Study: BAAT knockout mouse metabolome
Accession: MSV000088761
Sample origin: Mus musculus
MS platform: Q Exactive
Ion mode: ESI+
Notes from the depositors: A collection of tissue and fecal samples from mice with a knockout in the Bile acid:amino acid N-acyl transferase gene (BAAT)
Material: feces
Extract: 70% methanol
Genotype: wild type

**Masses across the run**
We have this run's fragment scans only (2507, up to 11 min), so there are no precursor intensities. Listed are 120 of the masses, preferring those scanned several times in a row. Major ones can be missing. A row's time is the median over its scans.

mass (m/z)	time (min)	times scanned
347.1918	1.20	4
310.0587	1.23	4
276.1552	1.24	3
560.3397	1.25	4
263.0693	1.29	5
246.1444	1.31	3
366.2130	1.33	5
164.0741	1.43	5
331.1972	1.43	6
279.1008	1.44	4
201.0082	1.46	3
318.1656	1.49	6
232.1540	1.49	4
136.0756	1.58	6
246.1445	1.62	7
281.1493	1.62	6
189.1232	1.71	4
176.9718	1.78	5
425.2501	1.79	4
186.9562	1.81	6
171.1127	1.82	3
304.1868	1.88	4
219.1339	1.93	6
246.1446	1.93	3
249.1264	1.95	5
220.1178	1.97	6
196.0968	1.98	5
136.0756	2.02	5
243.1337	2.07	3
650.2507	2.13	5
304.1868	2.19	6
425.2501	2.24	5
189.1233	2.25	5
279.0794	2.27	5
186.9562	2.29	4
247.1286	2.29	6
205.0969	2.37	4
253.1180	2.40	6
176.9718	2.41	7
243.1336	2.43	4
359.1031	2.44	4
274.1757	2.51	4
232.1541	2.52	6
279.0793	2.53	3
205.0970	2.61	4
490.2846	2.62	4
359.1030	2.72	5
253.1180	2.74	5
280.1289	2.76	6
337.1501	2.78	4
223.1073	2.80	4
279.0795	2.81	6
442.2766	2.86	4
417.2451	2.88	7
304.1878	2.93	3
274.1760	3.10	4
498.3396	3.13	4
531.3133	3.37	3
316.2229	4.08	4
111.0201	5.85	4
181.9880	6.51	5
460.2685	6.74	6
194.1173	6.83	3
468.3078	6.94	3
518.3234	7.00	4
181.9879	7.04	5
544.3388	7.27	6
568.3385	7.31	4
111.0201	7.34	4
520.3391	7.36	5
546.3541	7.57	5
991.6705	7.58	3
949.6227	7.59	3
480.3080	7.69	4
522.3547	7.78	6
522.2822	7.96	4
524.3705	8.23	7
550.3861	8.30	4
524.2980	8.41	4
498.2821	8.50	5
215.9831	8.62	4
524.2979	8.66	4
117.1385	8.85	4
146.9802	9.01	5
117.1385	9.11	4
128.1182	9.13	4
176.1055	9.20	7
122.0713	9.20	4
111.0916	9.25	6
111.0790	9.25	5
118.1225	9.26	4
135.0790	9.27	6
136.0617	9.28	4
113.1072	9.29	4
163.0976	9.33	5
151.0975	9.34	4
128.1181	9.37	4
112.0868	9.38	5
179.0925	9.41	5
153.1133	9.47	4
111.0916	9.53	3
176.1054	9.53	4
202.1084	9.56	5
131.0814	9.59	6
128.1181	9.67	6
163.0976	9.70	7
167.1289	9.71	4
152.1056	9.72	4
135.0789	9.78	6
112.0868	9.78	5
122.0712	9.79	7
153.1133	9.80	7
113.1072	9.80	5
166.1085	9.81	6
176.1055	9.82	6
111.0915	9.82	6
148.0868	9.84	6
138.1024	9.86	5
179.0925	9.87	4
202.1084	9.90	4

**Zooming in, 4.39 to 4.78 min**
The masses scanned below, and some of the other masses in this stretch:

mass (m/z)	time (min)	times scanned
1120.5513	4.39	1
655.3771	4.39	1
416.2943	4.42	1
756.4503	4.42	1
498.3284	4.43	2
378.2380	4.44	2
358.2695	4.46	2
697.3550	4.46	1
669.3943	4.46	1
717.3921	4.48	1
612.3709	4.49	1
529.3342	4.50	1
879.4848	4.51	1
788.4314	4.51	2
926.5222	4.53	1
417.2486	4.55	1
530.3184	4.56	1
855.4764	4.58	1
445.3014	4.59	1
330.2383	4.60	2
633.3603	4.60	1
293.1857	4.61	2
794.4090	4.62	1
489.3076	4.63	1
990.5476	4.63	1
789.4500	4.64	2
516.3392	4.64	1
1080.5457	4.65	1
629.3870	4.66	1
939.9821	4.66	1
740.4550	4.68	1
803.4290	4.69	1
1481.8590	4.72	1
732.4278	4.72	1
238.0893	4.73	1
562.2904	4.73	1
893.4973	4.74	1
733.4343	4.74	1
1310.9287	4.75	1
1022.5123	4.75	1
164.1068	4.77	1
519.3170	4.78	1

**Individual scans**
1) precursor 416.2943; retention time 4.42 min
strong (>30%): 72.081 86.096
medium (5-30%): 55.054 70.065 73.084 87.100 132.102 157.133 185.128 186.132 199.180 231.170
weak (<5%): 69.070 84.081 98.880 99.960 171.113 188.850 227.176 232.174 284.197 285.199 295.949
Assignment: Likely formula C20H38N4O5 ([M+H]+, ion C20H39N4O5+). The selected precursor is its M+1 isotope peak. (p = 0.93)

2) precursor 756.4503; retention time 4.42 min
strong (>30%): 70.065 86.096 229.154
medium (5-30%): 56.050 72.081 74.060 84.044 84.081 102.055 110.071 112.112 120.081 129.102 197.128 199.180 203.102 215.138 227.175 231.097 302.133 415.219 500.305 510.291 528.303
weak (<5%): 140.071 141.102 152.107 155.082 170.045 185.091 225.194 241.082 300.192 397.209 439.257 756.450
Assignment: Fragments with one fitting formula: 129.102 C6H13N2O+, 120.081 C8H10N+, 112.112 C7H14N+, 110.071 C5H8N3+, 102.055 C4H8NO2+, 86.096 C5H12N+, 84.081 C5H10N+, 84.044 C4H6NO+, 74.060 C3H8NO+, 72.081 C4H10N+, 70.065 C4H8N+, 56.050 C3H6N+. Commonly read as 86.096 (leucine or isoleucine immonium), 84.081 (lysine or pipecolate immonium), 70.065 (proline immonium), though other structures fit.

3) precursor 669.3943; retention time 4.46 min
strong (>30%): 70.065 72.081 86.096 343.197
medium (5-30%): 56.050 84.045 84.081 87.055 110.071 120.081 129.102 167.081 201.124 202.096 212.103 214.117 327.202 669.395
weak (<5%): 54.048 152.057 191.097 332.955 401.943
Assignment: Likely formula C30H52N8O9 ([M+H]+, ion C30H53N8O9+). (p = 0.77).
Peak assignments:
- 56.050 C3H6N+
- 70.065 C4H8N+
- 72.081 C4H10N+
- 84.045 C4H6NO+
- 84.081 C5H10N+
- 86.096 C5H12N+
- 87.055 C3H7N2O+
- 110.071 C5H8N3+
- 120.081 C8H10N+
- 129.102 C6H13N2O+
- 152.057 C5H6N5O+
- 167.081 C8H11N2O2+
- 201.124 C9H17N2O3+
- 212.103 C9H14N3O3+
- 214.117 C9H16N3O3+
- 327.202 C15H27N4O4+
- 669.395 C30H53N8O9+ precursor

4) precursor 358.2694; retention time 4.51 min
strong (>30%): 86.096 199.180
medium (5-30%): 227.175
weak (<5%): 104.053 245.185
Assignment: Likely formula C18H35N3O4 ([M+H]+, ion C18H36N3O4+). (p = 0.99).
Peak assignments:
- 86.096 C5H12N+
- 199.180 C11H23N2O+
- 227.175 C12H23N2O2+
- 245.185 C12H25N2O3+
Candidates for C18H35N3O4 [M+H]+, with the chance of each:
- Leu-leu-leu, CC(C)CC(N)C(=O)NC(CC(C)C)C(=O)NC(CC(C)C)C(=O)O (0.15)
- Ile-Ile-Ile, CCC(C)C(N)C(=O)NC(C(=O)NC(C(=O)O)C(C)CC)C(C)CC (0.04)
- other (0.81)

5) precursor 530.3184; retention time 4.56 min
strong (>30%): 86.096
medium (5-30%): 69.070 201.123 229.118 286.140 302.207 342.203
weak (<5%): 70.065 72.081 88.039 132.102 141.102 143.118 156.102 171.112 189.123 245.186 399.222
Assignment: [M+H]+ of C24H43N5O8; a weak lead is CCC(C)C(N)C(=O)NCC(=O)NC(CC(=O)O)C(=O)NC(CC(C)C)C(=O)NC(C(=O)O)C(C)CC or something close to it. (p = 0.51).
Peak assignments:
- 69.070 C5H9+
- 70.065 C4H8N+
- 86.096 C5H12N+
- 171.112 C8H15N2O2+
- 189.123 C8H17N2O3+
- 201.123 C9H17N2O3+
- 229.118 C10H17N2O4+
- 286.140 C12H20N3O5+
- 302.207 C14H28N3O4+

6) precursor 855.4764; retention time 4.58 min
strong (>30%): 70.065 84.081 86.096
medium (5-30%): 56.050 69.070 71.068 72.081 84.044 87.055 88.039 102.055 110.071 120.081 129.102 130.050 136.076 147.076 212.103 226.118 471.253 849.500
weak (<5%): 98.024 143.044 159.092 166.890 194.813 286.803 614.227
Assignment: Best ion formula, uncertain: C44H64N8NaO8+. This ion alone may not settle the call. (p = 0.64).
Peak assignments:
- 56.050 C3H6N+
- 69.070 C5H9+
- 70.065 C4H8N+
- 72.081 C4H10N+
- 84.044 C4H6NO+
- 84.081 C5H10N+
- 86.096 C5H12N+
- 87.055 C3H7N2O+
- 88.039 C3H6NO2+
- 98.024 C4H4NO2+
- 102.055 C4H8NO2+
- 110.071 C5H8N3+
- 120.081 C8H10N+
- 129.102 C6H13N2O+
- 130.050 C5H8NO3+
- 136.076 C8H10NO+
- 147.076 C5H11N2O3+
- 159.092 C10H11N2+
- 212.103 C9H14N3O3+
- 226.118 C10H16N3O3+

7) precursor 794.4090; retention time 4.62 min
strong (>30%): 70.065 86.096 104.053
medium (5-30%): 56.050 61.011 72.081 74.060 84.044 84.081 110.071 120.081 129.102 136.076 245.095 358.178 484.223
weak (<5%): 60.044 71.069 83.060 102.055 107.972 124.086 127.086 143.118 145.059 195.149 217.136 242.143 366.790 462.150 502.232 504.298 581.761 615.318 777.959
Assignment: Fragments with one fitting formula: 136.076 C8H10NO+, 129.102 C6H13N2O+, 120.081 C8H10N+, 110.071 C5H8N3+, 86.096 C5H12N+, 84.081 C5H10N+, 84.044 C4H6NO+, 74.060 C3H8NO+, 72.081 C4H10N+, 70.065 C4H8N+, 56.050 C3H6N+. Commonly read as 86.096 (leucine or isoleucine immonium), 84.081 (lysine or pipecolate immonium), 70.065 (proline immonium), though other structures fit.

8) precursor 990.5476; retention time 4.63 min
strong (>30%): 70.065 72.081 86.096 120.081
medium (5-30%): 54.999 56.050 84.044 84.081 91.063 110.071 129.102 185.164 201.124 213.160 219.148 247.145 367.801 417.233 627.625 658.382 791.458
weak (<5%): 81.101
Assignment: Likely formula C47H75N9O14 ([M+H]+, ion C47H76N9O14+). (p = 0.85).
Peak assignments:
- 56.050 C3H6N+
- 70.065 C4H8N+
- 72.081 C4H10N+
- 84.044 C4H6NO+
- 84.081 C5H10N+
- 86.096 C5H12N+
- 110.071 C5H8N3+
- 120.081 C8H10N+
- 129.102 C6H13N2O+
- 185.164 C10H21N2O+
- 201.124 C9H17N2O3+
- 213.160 C11H21N2O2+
- 219.148 C13H19N2O+

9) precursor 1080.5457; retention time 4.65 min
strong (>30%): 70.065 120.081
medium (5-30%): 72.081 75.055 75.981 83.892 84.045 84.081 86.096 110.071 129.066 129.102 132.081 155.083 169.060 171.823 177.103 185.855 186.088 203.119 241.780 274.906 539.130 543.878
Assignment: Fragments with one fitting formula: 169.060 C7H9N2O3+, 132.081 C9H10N+, 129.102 C6H13N2O+, 129.066 C5H9N2O2+, 120.081 C8H10N+, 110.071 C5H8N3+, 86.096 C5H12N+, 84.081 C5H10N+, 84.045 C4H6NO+, 75.055 C2H7N2O+, 72.081 C4H10N+, 70.065 C4H8N+. Commonly read as 120.081 (phenylalanine immonium), 86.096 (leucine or isoleucine immonium), 84.045 (glutamate or glutamine fragment), though other structures fit.

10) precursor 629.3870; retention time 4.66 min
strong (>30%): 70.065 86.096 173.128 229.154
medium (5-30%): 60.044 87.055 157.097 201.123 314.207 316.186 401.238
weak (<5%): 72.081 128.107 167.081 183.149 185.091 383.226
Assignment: Likely formula C29H52N6O9 ([M+H]+, ion C29H53N6O9+). (p = 0.79).
Peak assignments:
- 60.044 C2H6NO+
- 70.065 C4H8N+
- 72.081 C4H10N+
- 86.096 C5H12N+
- 87.055 C3H7N2O+
- 128.107 C7H14NO+
- 157.097 C7H13N2O2+
- 173.128 C8H17N2O2+
- 185.091 C8H13N2O3+
- 201.123 C9H17N2O3+
- 229.154 C11H21N2O3+
- 314.207 C15H28N3O4+
- 316.186 C14H26N3O5+
- 383.226 C17H35O9+
- 401.238 C18H33N4O6+

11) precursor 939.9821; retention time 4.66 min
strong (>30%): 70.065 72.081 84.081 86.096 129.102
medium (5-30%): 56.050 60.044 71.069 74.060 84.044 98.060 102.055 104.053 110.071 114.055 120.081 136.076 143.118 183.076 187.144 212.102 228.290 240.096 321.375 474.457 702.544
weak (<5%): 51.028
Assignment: Fragments with one fitting formula: 143.118 C7H15N2O+, 136.076 C8H10NO+, 129.102 C6H13N2O+, 120.081 C8H10N+, 114.055 C5H8NO2+, 110.071 C5H8N3+, 102.055 C4H8NO2+, 98.060 C5H8NO+, 86.096 C5H12N+, 84.081 C5H10N+, 84.044 C4H6NO+, 74.060 C3H8NO+, 72.081 C4H10N+, 70.065 C4H8N+, 60.044 C2H6NO+, 56.050 C3H6N+. Commonly read as 120.081 (phenylalanine immonium), 86.096 (leucine or isoleucine immonium), 84.081 (lysine or pipecolate immonium), though other structures fit.

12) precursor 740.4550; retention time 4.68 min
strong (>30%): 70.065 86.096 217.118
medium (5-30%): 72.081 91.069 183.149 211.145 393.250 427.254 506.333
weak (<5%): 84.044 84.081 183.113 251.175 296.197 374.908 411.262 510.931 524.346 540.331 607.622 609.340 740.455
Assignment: [M+H]+ of C35H61N7O10; a weak lead is CCC(C)C(NC(=O)C1CCCN1C(=O)C(NC(=O)C1CCCN1C(=O)C(NC(=O)C(N)CO)C(C)CC)C(C)O)C(=O)NC(CC(C)C)C(=O)O or something close to it. (p = 0.50).
Peak assignments:
- 70.065 C4H8N+
- 72.081 C4H10N+
- 86.096 C5H12N+
- 183.149 C10H19N2O+
- 211.145 C11H19N2O2+
- 217.118 C9H17N2O4+
- 393.250 C20H33N4O4+
- 740.455 C35H62N7O10+ precursor

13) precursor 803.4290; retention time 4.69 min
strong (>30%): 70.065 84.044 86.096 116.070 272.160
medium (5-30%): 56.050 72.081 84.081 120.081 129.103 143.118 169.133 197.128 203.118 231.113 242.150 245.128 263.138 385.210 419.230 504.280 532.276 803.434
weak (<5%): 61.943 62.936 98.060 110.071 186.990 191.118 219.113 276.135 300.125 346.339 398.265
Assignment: Fragments with one fitting formula: 169.133 C9H17N2O+, 129.103 C6H13N2O+, 120.081 C8H10N+, 116.070 C5H10NO2+, 86.096 C5H12N+, 84.081 C5H10N+, 84.044 C4H6NO+, 72.081 C4H10N+, 70.065 C4H8N+, 56.050 C3H6N+. Commonly read as 120.081 (phenylalanine immonium), 86.096 (leucine or isoleucine immonium), 84.044 (glutamate or glutamine fragment), though other structures fit.

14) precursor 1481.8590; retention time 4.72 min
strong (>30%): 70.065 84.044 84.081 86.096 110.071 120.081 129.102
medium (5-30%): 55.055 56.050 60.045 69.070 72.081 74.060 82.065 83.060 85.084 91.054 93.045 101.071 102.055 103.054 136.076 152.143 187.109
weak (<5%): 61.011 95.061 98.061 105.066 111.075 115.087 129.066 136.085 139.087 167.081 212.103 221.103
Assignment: Fragments with one fitting formula: 152.143 C10H18N+, 136.076 C8H10NO+, 129.102 C6H13N2O+, 120.081 C8H10N+, 110.071 C5H8N3+, 103.054 C8H7+, 102.055 C4H8NO2+, 101.071 C4H9N2O+, 93.045 C5H5N2+, 91.054 C7H7+, 86.096 C5H12N+, 84.081 C5H10N+, 84.044 C4H6NO+, 83.060 C4H7N2+, 82.065 C5H8N+, 74.060 C3H8NO+, 72.081 C4H10N+, 70.065 C4H8N+, 69.070 C5H9+, 60.045 C2H6NO+, 56.050 C3H6N+, 55.055 C4H7+. Commonly read as 136.076 (tyrosine immonium), 120.081 (phenylalanine immonium), 110.071 (histidine immonium), though other structures fit.

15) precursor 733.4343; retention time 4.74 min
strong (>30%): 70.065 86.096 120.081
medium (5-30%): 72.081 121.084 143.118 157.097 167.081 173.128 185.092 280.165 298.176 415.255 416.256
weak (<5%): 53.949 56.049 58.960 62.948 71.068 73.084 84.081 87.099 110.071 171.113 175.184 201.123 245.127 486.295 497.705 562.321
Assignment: Best ion formula, uncertain: C36H58N7O9+. The selected precursor is its M+1 isotope peak. (p = 0.70)

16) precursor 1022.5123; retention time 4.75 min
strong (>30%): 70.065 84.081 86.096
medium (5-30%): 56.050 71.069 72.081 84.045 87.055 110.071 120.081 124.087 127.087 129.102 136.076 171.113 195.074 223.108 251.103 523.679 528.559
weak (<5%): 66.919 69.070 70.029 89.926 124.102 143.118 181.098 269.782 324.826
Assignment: Fragments with one fitting formula: 171.113 C8H15N2O2+, 136.076 C8H10NO+, 129.102 C6H13N2O+, 127.087 C6H11N2O+, 120.081 C8H10N+, 110.071 C5H8N3+, 87.055 C3H7N2O+, 86.096 C5H12N+, 84.081 C5H10N+, 84.045 C4H6NO+, 72.081 C4H10N+, 70.065 C4H8N+, 56.050 C3H6N+. Commonly read as 136.076 (tyrosine immonium), 110.071 (histidine immonium), 86.096 (leucine or isoleucine immonium), though other structures fit.

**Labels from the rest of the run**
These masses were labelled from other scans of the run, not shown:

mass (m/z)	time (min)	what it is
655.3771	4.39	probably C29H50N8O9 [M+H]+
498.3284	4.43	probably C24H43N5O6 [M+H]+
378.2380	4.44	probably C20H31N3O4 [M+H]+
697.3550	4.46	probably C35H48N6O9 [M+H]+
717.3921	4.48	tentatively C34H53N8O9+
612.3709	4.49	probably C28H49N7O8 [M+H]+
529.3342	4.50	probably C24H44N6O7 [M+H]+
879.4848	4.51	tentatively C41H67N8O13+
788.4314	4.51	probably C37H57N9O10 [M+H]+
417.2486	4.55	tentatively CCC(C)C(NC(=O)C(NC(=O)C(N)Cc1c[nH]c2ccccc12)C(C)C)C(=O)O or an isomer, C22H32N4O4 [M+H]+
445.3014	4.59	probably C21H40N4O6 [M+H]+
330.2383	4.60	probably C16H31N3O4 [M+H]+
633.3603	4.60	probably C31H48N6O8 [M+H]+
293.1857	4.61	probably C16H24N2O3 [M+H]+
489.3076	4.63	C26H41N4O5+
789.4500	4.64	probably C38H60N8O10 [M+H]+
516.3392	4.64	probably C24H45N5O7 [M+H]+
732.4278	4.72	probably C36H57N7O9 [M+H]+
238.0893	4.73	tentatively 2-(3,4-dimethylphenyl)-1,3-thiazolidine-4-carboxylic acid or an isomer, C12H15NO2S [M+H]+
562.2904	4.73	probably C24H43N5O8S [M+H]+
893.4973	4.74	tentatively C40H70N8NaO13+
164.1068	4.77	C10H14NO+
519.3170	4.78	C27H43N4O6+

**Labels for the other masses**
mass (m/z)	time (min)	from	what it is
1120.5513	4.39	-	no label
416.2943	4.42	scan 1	perhaps an isotope peak of C20H39N4O5+
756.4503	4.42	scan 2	no label
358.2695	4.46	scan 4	probably C18H35N3O4 [M+H]+
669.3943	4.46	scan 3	probably C30H52N8O9 [M+H]+
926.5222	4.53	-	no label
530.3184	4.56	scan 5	tentatively CCC(C)C(N)C(=O)NCC(=O)NC(CC(=O)O)C(=O)NC(CC(C)C)C(=O)NC(C(=O)O)C(C)CC or an isomer, C24H43N5O8 [M+H]+
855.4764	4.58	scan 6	tentatively C44H64N8NaO8+
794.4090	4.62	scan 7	no label
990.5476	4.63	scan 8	probably C47H75N9O14 [M+H]+
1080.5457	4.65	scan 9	no label
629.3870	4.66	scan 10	probably C29H52N6O9 [M+H]+
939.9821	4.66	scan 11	no label
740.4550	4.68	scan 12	tentatively CCC(C)C(NC(=O)C1CCCN1C(=O)C(NC(=O)C1CCCN1C(=O)C(NC(=O)C(N)CO)C(C)CC)C(C)O)C(=O)NC(CC(C)C)C(=O)O or an isomer, C35H61N7O10 [M+H]+
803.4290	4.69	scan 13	no label
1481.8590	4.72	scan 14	no label
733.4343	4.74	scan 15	perhaps an isotope peak of C36H58N7O9+
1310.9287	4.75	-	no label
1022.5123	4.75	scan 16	no label